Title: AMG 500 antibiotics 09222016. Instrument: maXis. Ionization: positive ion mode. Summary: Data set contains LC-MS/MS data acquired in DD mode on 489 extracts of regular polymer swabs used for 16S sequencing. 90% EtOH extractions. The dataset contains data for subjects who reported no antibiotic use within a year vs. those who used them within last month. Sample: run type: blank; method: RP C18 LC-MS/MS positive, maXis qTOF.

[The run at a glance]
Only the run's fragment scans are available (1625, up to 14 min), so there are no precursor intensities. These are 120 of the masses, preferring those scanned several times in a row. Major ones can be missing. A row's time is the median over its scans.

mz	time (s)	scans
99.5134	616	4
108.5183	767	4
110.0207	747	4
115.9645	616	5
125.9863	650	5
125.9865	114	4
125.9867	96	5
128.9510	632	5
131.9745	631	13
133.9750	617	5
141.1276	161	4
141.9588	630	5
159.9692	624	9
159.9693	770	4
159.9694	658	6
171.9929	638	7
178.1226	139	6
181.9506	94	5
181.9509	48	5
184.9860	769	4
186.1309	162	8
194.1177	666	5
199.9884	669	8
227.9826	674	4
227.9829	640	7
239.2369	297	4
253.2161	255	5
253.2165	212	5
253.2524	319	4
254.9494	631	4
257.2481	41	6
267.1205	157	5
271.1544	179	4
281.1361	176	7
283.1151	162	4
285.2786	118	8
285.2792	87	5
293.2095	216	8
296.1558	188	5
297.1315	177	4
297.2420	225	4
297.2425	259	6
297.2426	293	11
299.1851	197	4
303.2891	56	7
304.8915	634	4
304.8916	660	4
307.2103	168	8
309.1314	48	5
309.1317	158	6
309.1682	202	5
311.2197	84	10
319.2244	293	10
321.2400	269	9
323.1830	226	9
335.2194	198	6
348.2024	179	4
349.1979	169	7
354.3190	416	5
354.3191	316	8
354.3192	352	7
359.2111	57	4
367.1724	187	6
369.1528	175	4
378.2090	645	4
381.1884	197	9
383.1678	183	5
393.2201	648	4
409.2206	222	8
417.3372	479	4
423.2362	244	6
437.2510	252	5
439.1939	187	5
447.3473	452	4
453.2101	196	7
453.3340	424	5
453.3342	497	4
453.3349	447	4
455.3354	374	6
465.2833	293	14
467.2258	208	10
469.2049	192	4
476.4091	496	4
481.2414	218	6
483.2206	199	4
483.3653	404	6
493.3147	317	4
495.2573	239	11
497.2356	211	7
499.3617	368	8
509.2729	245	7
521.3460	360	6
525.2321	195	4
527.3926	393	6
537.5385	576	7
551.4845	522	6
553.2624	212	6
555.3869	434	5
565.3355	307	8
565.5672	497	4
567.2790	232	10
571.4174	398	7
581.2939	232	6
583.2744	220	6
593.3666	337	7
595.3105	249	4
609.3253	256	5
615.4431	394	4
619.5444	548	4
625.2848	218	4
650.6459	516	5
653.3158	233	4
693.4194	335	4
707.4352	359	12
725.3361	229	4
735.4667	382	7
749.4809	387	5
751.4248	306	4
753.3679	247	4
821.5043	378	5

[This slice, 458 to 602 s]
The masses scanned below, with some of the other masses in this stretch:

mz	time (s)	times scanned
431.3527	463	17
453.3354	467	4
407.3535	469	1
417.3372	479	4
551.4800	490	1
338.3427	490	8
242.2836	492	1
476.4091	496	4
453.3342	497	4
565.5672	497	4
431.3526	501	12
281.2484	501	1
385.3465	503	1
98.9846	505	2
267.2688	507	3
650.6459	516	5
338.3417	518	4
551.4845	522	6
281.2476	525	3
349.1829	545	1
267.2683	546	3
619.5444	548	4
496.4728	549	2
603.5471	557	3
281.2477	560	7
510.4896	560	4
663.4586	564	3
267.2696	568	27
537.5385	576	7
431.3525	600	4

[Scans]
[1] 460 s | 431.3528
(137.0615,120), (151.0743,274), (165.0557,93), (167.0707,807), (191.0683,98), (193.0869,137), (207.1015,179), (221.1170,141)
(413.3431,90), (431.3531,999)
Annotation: Tentative composition C28H47O3+. (p = 0.72).
Fragment ions: 151.0743 C9H11O2+ | 167.0707 C9H11O3+ | 193.0869 C11H13O3+ | 207.1015 C12H15O3+ | 221.1170 C13H17O3+ | 413.3431 C28H45O2+ | 431.3531 precursor

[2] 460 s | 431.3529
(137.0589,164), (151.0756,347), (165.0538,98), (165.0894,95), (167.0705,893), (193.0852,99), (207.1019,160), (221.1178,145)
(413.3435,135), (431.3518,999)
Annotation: Tentative composition C28H47O3+. (p = 0.72).
Fragment ions: 137.0589 C8H9O2+ | 151.0756 C9H11O2+ | 165.0538 C9H9O3+ | 167.0705 C9H11O3+ | 193.0852 C11H13O3+ | 207.1019 C12H15O3+ | 221.1178 C13H17O3+ | 413.3435 C28H45O2+ | 431.3518 precursor

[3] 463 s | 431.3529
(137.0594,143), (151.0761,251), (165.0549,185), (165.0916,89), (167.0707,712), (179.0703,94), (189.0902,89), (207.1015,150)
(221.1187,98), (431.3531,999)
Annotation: Tentative composition C28H47O3+. (p = 0.72).
Fragment ions: 137.0594 C8H9O2+ | 151.0761 C9H11O2+ | 165.0549 C9H9O3+ | 165.0916 C10H13O2+ | 167.0707 C9H11O3+ | 179.0703 C10H11O3+ | 189.0902 C12H13O2+ | 207.1015 C12H15O3+ | 431.3531 precursor

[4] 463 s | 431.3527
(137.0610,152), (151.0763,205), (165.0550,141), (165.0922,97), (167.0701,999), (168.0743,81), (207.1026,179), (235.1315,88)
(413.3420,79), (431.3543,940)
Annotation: Tentative composition C28H47O3+. (p = 0.72).
Fragment ions: 165.0550 C9H9O3+ | 167.0701 C9H11O3+ | 207.1026 C12H15O3+ | 235.1315 C14H19O3+ | 413.3420 C28H45O2+ | 431.3543 precursor

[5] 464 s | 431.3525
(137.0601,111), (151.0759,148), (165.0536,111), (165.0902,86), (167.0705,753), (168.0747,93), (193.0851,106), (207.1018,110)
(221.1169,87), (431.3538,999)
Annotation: Tentative composition C28H47O3+. (p = 0.72).
Fragment ions: 137.0601 C8H9O2+ | 151.0759 C9H11O2+ | 165.0536 C9H9O3+ | 165.0902 C10H13O2+ | 167.0705 C9H11O3+ | 193.0851 C11H13O3+ | 207.1018 C12H15O3+ | 221.1169 C13H17O3+ | 431.3538 precursor

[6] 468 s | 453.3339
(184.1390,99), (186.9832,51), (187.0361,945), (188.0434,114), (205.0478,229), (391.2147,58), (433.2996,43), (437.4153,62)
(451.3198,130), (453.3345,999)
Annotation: Tentative composition C30H45O3+. A better scan would help confirm this. Some main peaks are unassigned, so the spectrum may be mixed.

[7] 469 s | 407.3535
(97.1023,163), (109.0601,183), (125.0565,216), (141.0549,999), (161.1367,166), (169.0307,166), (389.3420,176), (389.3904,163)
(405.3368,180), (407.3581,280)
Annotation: Tentative composition C26H47O3+.

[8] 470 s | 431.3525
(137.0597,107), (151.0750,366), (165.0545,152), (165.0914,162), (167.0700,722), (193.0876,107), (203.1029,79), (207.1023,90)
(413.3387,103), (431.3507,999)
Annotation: Tentative composition C28H47O3+. (p = 0.72).
Fragment ions: 137.0597 C8H9O2+ | 151.0750 C9H11O2+ | 165.0545 C9H9O3+ | 165.0914 C10H13O2+ | 167.0700 C9H11O3+ | 207.1023 C12H15O3+ | 413.3387 C28H45O2+ | 431.3507 precursor

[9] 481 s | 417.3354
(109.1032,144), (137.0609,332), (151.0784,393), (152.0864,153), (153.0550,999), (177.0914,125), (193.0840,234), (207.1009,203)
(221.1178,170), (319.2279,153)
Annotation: Tentative composition C27H45O3+.

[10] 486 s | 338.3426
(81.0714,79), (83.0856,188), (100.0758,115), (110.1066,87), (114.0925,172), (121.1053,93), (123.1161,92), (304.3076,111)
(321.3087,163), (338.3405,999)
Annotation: Tentative composition C22H44NO+.

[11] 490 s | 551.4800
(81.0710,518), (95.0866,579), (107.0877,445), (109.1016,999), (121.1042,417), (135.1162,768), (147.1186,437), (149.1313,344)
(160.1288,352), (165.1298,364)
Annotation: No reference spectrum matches. No formula scored well. Low-mass fragments fit 135.1162 C10H15+, 109.1016 C8H13+.

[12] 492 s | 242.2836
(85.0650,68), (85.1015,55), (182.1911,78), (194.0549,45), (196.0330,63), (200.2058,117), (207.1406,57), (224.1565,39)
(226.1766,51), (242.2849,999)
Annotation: Tentative composition C16H36N+.

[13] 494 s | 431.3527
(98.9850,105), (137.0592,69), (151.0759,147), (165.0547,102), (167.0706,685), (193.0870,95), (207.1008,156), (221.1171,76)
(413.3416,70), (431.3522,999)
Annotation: Composition C28H47O3+; not identified further. (p = 0.99).
Fragment ions: 137.0592 C8H9O2+ | 151.0759 C9H11O2+ | 165.0547 C9H9O3+ | 167.0706 C9H11O3+ | 193.0870 C11H13O3+ | 207.1008 C12H15O3+ | 221.1171 C13H17O3+ | 413.3416 C28H45O2+ | 431.3522 precursor

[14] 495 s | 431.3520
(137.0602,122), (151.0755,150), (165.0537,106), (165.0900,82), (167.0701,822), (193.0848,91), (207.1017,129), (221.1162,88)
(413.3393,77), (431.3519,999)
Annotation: Composition C28H47O3+; not identified further. (p = 0.99).
Fragment ions: 137.0602 C8H9O2+ | 151.0755 C9H11O2+ | 165.0537 C9H9O3+ | 165.0900 C10H13O2+ | 167.0701 C9H11O3+ | 193.0848 C11H13O3+ | 207.1017 C12H15O3+ | 221.1162 C13H17O3+ | 413.3393 C28H45O2+ | 431.3519 precursor

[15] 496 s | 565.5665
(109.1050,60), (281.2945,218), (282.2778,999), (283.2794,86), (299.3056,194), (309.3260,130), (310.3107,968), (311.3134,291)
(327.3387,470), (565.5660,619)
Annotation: [M+H]+ of C36H72N2O2; probably N-[2-(hexadecanoylamino)ethyl]octadecanamide, CCCCCCCCCCCCCCCCCC(=O)NCCNC(=O)CCCCCCCCCCCCCCC or a near isomer. (p = 0.75).
Fragment ions: 281.2945 C18H37N2+ | 282.2778 C18H36NO+ | 299.3056 C18H39N2O+ | 309.3260 C20H41N2+ | 310.3107 C20H40NO+ | 327.3387 C20H43N2O+ | 565.5660 precursor

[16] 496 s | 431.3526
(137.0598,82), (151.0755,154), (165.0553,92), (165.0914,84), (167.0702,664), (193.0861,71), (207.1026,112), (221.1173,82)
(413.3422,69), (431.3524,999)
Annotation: Composition C28H47O3+; not identified further. (p = 0.99).
Fragment ions: 137.0598 C8H9O2+ | 151.0755 C9H11O2+ | 165.0553 C9H9O3+ | 165.0914 C10H13O2+ | 167.0702 C9H11O3+ | 193.0861 C11H13O3+ | 207.1026 C12H15O3+ | 221.1173 C13H17O3+ | 413.3422 C28H45O2+ | 431.3524 precursor

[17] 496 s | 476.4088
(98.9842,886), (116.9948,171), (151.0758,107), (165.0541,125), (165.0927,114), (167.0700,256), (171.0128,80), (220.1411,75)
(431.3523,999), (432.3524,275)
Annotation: Tentative composition C30H54NO3+. A better scan would help confirm this. (p = 0.80).
Fragment ions: 151.0758 C9H11O2+ | 165.0541 C9H9O3+ | 167.0700 C9H11O3+ | 431.3523 C28H47O3+

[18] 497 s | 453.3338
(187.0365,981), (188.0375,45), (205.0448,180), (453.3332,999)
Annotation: Tentative composition C28H46NaO3+. (p = 0.58).
Fragment ions: 187.0365 C9H8NaO3+ | 453.3332 precursor
Candidates for C28H46O3 [M+Na]+, with the chance of each: Cc1c(O)cc2c(c1C=O)OC(C)(CCCC(C)CCCC(C)CCCC(C)C)CC2, p=11% | Cc1cc(O)c(C=O)c2c1OC(C)(CCCC(C)CCCC(C)CCCC(C)C)CC2, p=10% | CC(=O)c1c(O)ccc2c1OC(C)(CCCC(C)CCCC(C)CCCC(C)C)CC2, p=6% | CC(=O)c1cc2c(cc1O)OC(C)(CCCC(C)CCCC(C)CCCC(C)C)CC2, p=4% | other, p=69%

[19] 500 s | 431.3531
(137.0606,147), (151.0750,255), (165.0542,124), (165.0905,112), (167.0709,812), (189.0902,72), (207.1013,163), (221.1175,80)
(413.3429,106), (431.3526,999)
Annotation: Tentative composition C28H47O3+. (p = 0.72).
Fragment ions: 137.0606 C8H9O2+ | 151.0750 C9H11O2+ | 165.0542 C9H9O3+ | 165.0905 C10H13O2+ | 167.0709 C9H11O3+ | 189.0902 C12H13O2+ | 207.1013 C12H15O3+ | 221.1175 C13H17O3+ | 413.3429 C28H45O2+ | 431.3526 precursor

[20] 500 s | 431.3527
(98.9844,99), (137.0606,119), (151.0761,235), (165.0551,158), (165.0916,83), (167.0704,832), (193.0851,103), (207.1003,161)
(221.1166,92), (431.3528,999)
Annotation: Tentative composition C28H47O3+. (p = 0.72).
Fragment ions: 137.0606 C8H9O2+ | 151.0761 C9H11O2+ | 165.0551 C9H9O3+ | 165.0916 C10H13O2+ | 167.0704 C9H11O3+ | 193.0851 C11H13O3+ | 207.1003 C12H15O3+ | 221.1166 C13H17O3+ | 431.3528 precursor

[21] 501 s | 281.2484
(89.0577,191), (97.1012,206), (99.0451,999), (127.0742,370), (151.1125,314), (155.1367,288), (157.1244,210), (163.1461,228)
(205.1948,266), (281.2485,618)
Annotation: Tentative composition C18H33O2+.

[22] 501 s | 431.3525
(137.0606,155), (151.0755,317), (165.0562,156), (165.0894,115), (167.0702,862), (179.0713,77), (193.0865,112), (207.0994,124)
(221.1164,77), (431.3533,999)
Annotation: Tentative composition C28H47O3+. (p = 0.72).
Fragment ions: 137.0606 C8H9O2+ | 151.0755 C9H11O2+ | 167.0702 C9H11O3+ | 179.0713 C10H11O3+ | 193.0865 C11H13O3+ | 221.1164 C13H17O3+ | 431.3533 precursor

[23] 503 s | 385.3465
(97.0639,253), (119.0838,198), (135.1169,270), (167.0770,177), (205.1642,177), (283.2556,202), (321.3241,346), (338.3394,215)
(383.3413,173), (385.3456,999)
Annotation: Tentative composition C27H45O+. Some main peaks are unassigned, so the spectrum may be mixed.

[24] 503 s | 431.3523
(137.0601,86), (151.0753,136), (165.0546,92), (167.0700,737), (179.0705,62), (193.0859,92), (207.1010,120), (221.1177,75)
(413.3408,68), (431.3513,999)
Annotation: Composition C28H47O3+; not identified further. (p = 0.99).
Fragment ions: 137.0601 C8H9O2+ | 151.0753 C9H11O2+ | 165.0546 C9H9O3+ | 167.0700 C9H11O3+ | 179.0705 C10H11O3+ | 193.0859 C11H13O3+ | 207.1010 C12H15O3+ | 221.1177 C13H17O3+ | 413.3408 C28H45O2+ | 431.3513 precursor

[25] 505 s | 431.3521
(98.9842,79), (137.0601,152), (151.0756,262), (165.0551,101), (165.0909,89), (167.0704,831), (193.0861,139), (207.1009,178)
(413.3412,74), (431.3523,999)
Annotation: Tentative composition C28H47O3+. (p = 0.72).
Fragment ions: 137.0601 C8H9O2+ | 151.0756 C9H11O2+ | 165.0551 C9H9O3+ | 165.0909 C10H13O2+ | 167.0704 C9H11O3+ | 193.0861 C11H13O3+ | 207.1009 C12H15O3+ | 413.3412 C28H45O2+ | 431.3523 precursor

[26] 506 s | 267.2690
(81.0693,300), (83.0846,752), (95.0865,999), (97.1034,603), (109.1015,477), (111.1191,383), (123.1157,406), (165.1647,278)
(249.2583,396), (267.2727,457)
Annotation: Composition C18H35O+; not identified further. (p = 1.00).
Fragment ions: 81.0693 C6H9+ | 83.0846 C6H11+ | 95.0865 C7H11+ | 109.1015 C8H13+ | 123.1157 C9H15+ | 165.1647 C12H21+ | 249.2583 C18H33+

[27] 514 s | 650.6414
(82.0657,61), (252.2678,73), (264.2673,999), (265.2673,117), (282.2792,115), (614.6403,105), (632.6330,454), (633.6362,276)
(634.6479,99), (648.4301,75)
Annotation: Fragments are those of a ceramide. Mass fits Cer 18:1;O2/24:0, C42H83NO3, as [M+H]+.
Fragment ions: 82.0657 C5H8N+ | 252.2678 C17H34N+ | 264.2673 C18H34N+ | 282.2792 C18H36NO+ | 632.6330 C42H82NO2+

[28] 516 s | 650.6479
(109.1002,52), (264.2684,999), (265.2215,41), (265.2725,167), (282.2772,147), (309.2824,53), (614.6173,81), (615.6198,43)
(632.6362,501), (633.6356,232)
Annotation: Level 3: Cer 18:1;O2/24:0 | C42H83NO3 | [M+H]+.
Fragment ions: 109.1002 C8H13+ | 264.2684 C18H34N+ | 282.2772 C18H36NO+ | 632.6362 C42H82NO2+

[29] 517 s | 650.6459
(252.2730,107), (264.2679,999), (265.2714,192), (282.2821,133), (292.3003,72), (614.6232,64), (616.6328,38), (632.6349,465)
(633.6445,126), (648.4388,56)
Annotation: C42H84NO3+; most likely C42H83NO3 as [M+H]+. No structure assigned. (p = 0.93).
Fragment ions: 264.2679 C18H34N+ | 292.3003 C20H38N+ | 614.6232 C42H80NO+ | 632.6349 C42H82NO2+

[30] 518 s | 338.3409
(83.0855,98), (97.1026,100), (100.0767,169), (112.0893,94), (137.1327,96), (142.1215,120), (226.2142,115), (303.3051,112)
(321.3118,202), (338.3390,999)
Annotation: Composition C22H44NO+; not identified further. A better scan would help confirm this.

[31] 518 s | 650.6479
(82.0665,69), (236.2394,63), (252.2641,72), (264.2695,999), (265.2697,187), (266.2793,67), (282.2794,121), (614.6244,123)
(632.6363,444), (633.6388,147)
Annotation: Level 3: Cer 18:1;O2/24:0 | C42H83NO3 | [M+H]+.
Fragment ions: 264.2695 C18H34N+ | 282.2794 C18H36NO+ | 614.6244 C42H80NO+ | 632.6363 C42H82NO2+

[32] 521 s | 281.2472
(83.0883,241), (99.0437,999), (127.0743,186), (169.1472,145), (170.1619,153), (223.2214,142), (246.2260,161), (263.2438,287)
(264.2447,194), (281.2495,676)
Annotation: Composition C18H33O2+; not identified further. (p = 0.96).
Fragment ions: 99.0437 C5H7O2+ | 127.0743 C7H11O2+ | 281.2495 precursor

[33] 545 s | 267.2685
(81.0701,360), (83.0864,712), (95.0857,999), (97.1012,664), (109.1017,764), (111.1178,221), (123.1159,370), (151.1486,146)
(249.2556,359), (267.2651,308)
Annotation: Composition C18H35O+; not identified further. (p = 1.00).
Fragment ions: 81.0701 C6H9+ | 83.0864 C6H11+ | 95.0857 C7H11+ | 97.1012 C7H13+ | 109.1017 C8H13+ | 111.1178 C8H15+ | 123.1159 C9H15+ | 151.1486 C11H19+ | 267.2651 precursor

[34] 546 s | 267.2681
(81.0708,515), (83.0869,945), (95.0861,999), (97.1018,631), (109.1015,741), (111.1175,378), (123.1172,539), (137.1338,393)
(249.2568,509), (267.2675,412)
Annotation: Composition C18H35O+; not identified further. (p = 1.00).
Fragment ions: 81.0708 C6H9+ | 95.0861 C7H11+ | 97.1018 C7H13+ | 109.1015 C8H13+ | 111.1175 C8H15+ | 123.1172 C9H15+ | 249.2568 C18H33+ | 267.2675 precursor

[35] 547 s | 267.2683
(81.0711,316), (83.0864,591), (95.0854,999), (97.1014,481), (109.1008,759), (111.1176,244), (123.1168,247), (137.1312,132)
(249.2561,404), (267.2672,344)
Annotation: Composition C18H35O+; not identified further. (p = 1.00).
Fragment ions: 83.0864 C6H11+ | 95.0854 C7H11+ | 97.1014 C7H13+ | 109.1008 C8H13+ | 111.1176 C8H15+ | 123.1168 C9H15+ | 249.2561 C18H33+ | 267.2672 precursor

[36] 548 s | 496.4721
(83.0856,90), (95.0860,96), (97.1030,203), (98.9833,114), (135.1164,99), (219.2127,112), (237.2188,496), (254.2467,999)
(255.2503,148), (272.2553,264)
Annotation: Tentative composition C31H62NO3+. A better scan would help confirm this. Some main peaks are unassigned, so the spectrum may be mixed.

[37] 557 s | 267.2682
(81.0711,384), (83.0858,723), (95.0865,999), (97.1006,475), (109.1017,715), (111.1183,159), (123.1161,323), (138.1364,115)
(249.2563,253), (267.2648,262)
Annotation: Composition C18H35O+; not identified further. (p = 1.00).
Fragment ions: 83.0858 C6H11+ | 95.0865 C7H11+ | 97.1006 C7H13+ | 109.1017 C8H13+ | 123.1161 C9H15+ | 249.2563 C18H33+

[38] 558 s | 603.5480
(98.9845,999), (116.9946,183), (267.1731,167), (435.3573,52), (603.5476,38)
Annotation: C36H76O4P+; most likely C36H75O4P as [M+H]+. No structure assigned. (p = 0.97).
Fragment ions: 98.9845 H4O4P+ | 435.3573 C24H52O4P+ | 603.5476 precursor
Candidates for C36H75O4P [M+H]+, with the chance of each: tridodecyl phosphate, CCCCCCCCCCCCOP(=O)(OCCCCCCCCCCCC)OCCCCCCCCCCCC, p=45% | tris(2-butyloctyl) phosphate, CCCCCCC(CCCC)COP(=O)(OCC(CCCC)CCCCCC)OCC(CCCC)CCCCCC, p=6% | tris(10-methylundecyl) phosphate, CC(C)CCCCCCCCCOP(=O)(OCCCCCCCCCC(C)C)OCCCCCCCCCC(C)C, p=6% | tris(2,6,8-trimethylnonyl) phosphate, CC(C)CC(C)CCCC(C)COP(=O)(OCC(C)CCCC(C)CC(C)C)OCC(C)CCCC(C)CC(C)C, p=5% | other, p=38%

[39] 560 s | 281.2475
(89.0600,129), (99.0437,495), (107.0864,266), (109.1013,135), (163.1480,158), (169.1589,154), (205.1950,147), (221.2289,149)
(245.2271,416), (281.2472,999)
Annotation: Composition C18H33O2+; not identified further. (p = 0.95).
Fragment ions: 99.0437 C5H7O2+ | 107.0864 C8H11+ | 109.1013 C8H13+ | 163.1480 C12H19+ | 169.1589 C11H21O+ | 205.1950 C15H25+ | 245.2271 C18H29+ | 281.2472 precursor
Candidates for C18H32O2 [M+H]+, with the chance of each: Chaulmoogric Acid, O=C(O)CCCCCCCCCCCCC1C=CCC1, p=6% | other, p=94%

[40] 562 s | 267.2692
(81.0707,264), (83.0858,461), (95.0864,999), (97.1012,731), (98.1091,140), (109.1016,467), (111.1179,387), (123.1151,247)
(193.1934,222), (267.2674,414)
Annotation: Composition C18H35O+; not identified further. (p = 1.00).
Fragment ions: 81.0707 C6H9+ | 83.0858 C6H11+ | 95.0864 C7H11+ | 97.1012 C7H13+ | 109.1016 C8H13+ | 267.2674 precursor

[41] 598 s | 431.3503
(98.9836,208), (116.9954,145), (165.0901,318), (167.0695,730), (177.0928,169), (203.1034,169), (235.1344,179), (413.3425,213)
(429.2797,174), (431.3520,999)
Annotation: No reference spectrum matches. Ranked ion formulas (unconfirmed): C23H47N2O5+ 0.10.

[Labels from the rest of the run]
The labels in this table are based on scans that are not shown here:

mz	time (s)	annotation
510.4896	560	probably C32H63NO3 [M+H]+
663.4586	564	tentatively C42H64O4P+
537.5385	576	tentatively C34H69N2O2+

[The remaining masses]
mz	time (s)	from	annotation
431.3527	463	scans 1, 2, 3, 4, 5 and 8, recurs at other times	tentatively C28H47O3+ (perhaps background, or a peak's tail)
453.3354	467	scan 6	tentatively C30H45O3+ (the spectrum may be mixed)
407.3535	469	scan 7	tentatively C26H47O3+
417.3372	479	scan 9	tentatively C27H45O3+
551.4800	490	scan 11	unknown
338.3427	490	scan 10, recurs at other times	tentatively C22H44NO+ (perhaps background, or a peak's tail)
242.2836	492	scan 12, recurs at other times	tentatively C16H36N+ (perhaps background, or a peak's tail)
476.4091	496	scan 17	tentatively C30H54NO3+
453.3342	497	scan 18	tentatively C28H46NaO3+
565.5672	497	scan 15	likely N-[2-(hexadecanoylamino)ethyl]octadecanamide or an isomer, C36H72N2O2 [M+H]+, usually a lab contaminant
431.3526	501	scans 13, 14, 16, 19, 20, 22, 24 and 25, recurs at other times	C28H47O3+ (perhaps background, or a peak's tail)
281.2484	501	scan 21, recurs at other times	tentatively C18H33O2+ (perhaps background, or a peak's tail)
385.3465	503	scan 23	tentatively C27H45O+ (the spectrum may be mixed)
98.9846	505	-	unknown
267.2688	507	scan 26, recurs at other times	C18H35O+ (perhaps background, or a peak's tail)
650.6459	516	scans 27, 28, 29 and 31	Cer 18:1;O2/24:0, C42H83NO3 [M+H]+
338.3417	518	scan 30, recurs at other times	probably C22H44NO+ (perhaps background, or a peak's tail)
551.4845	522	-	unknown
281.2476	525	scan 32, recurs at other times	C18H33O2+ (perhaps background, or a peak's tail)
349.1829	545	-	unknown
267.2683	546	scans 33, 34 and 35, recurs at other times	C18H35O+ (perhaps background, or a peak's tail)
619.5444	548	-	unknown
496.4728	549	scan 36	tentatively C31H62NO3+ (the spectrum may be mixed)
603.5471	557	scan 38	probably C36H75O4P [M+H]+
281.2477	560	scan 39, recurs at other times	C18H33O2+ (perhaps background, or a peak's tail)
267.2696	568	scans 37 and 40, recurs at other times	C18H35O+ (perhaps background, or a peak's tail)
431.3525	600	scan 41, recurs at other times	unknown (perhaps background, or a peak's tail)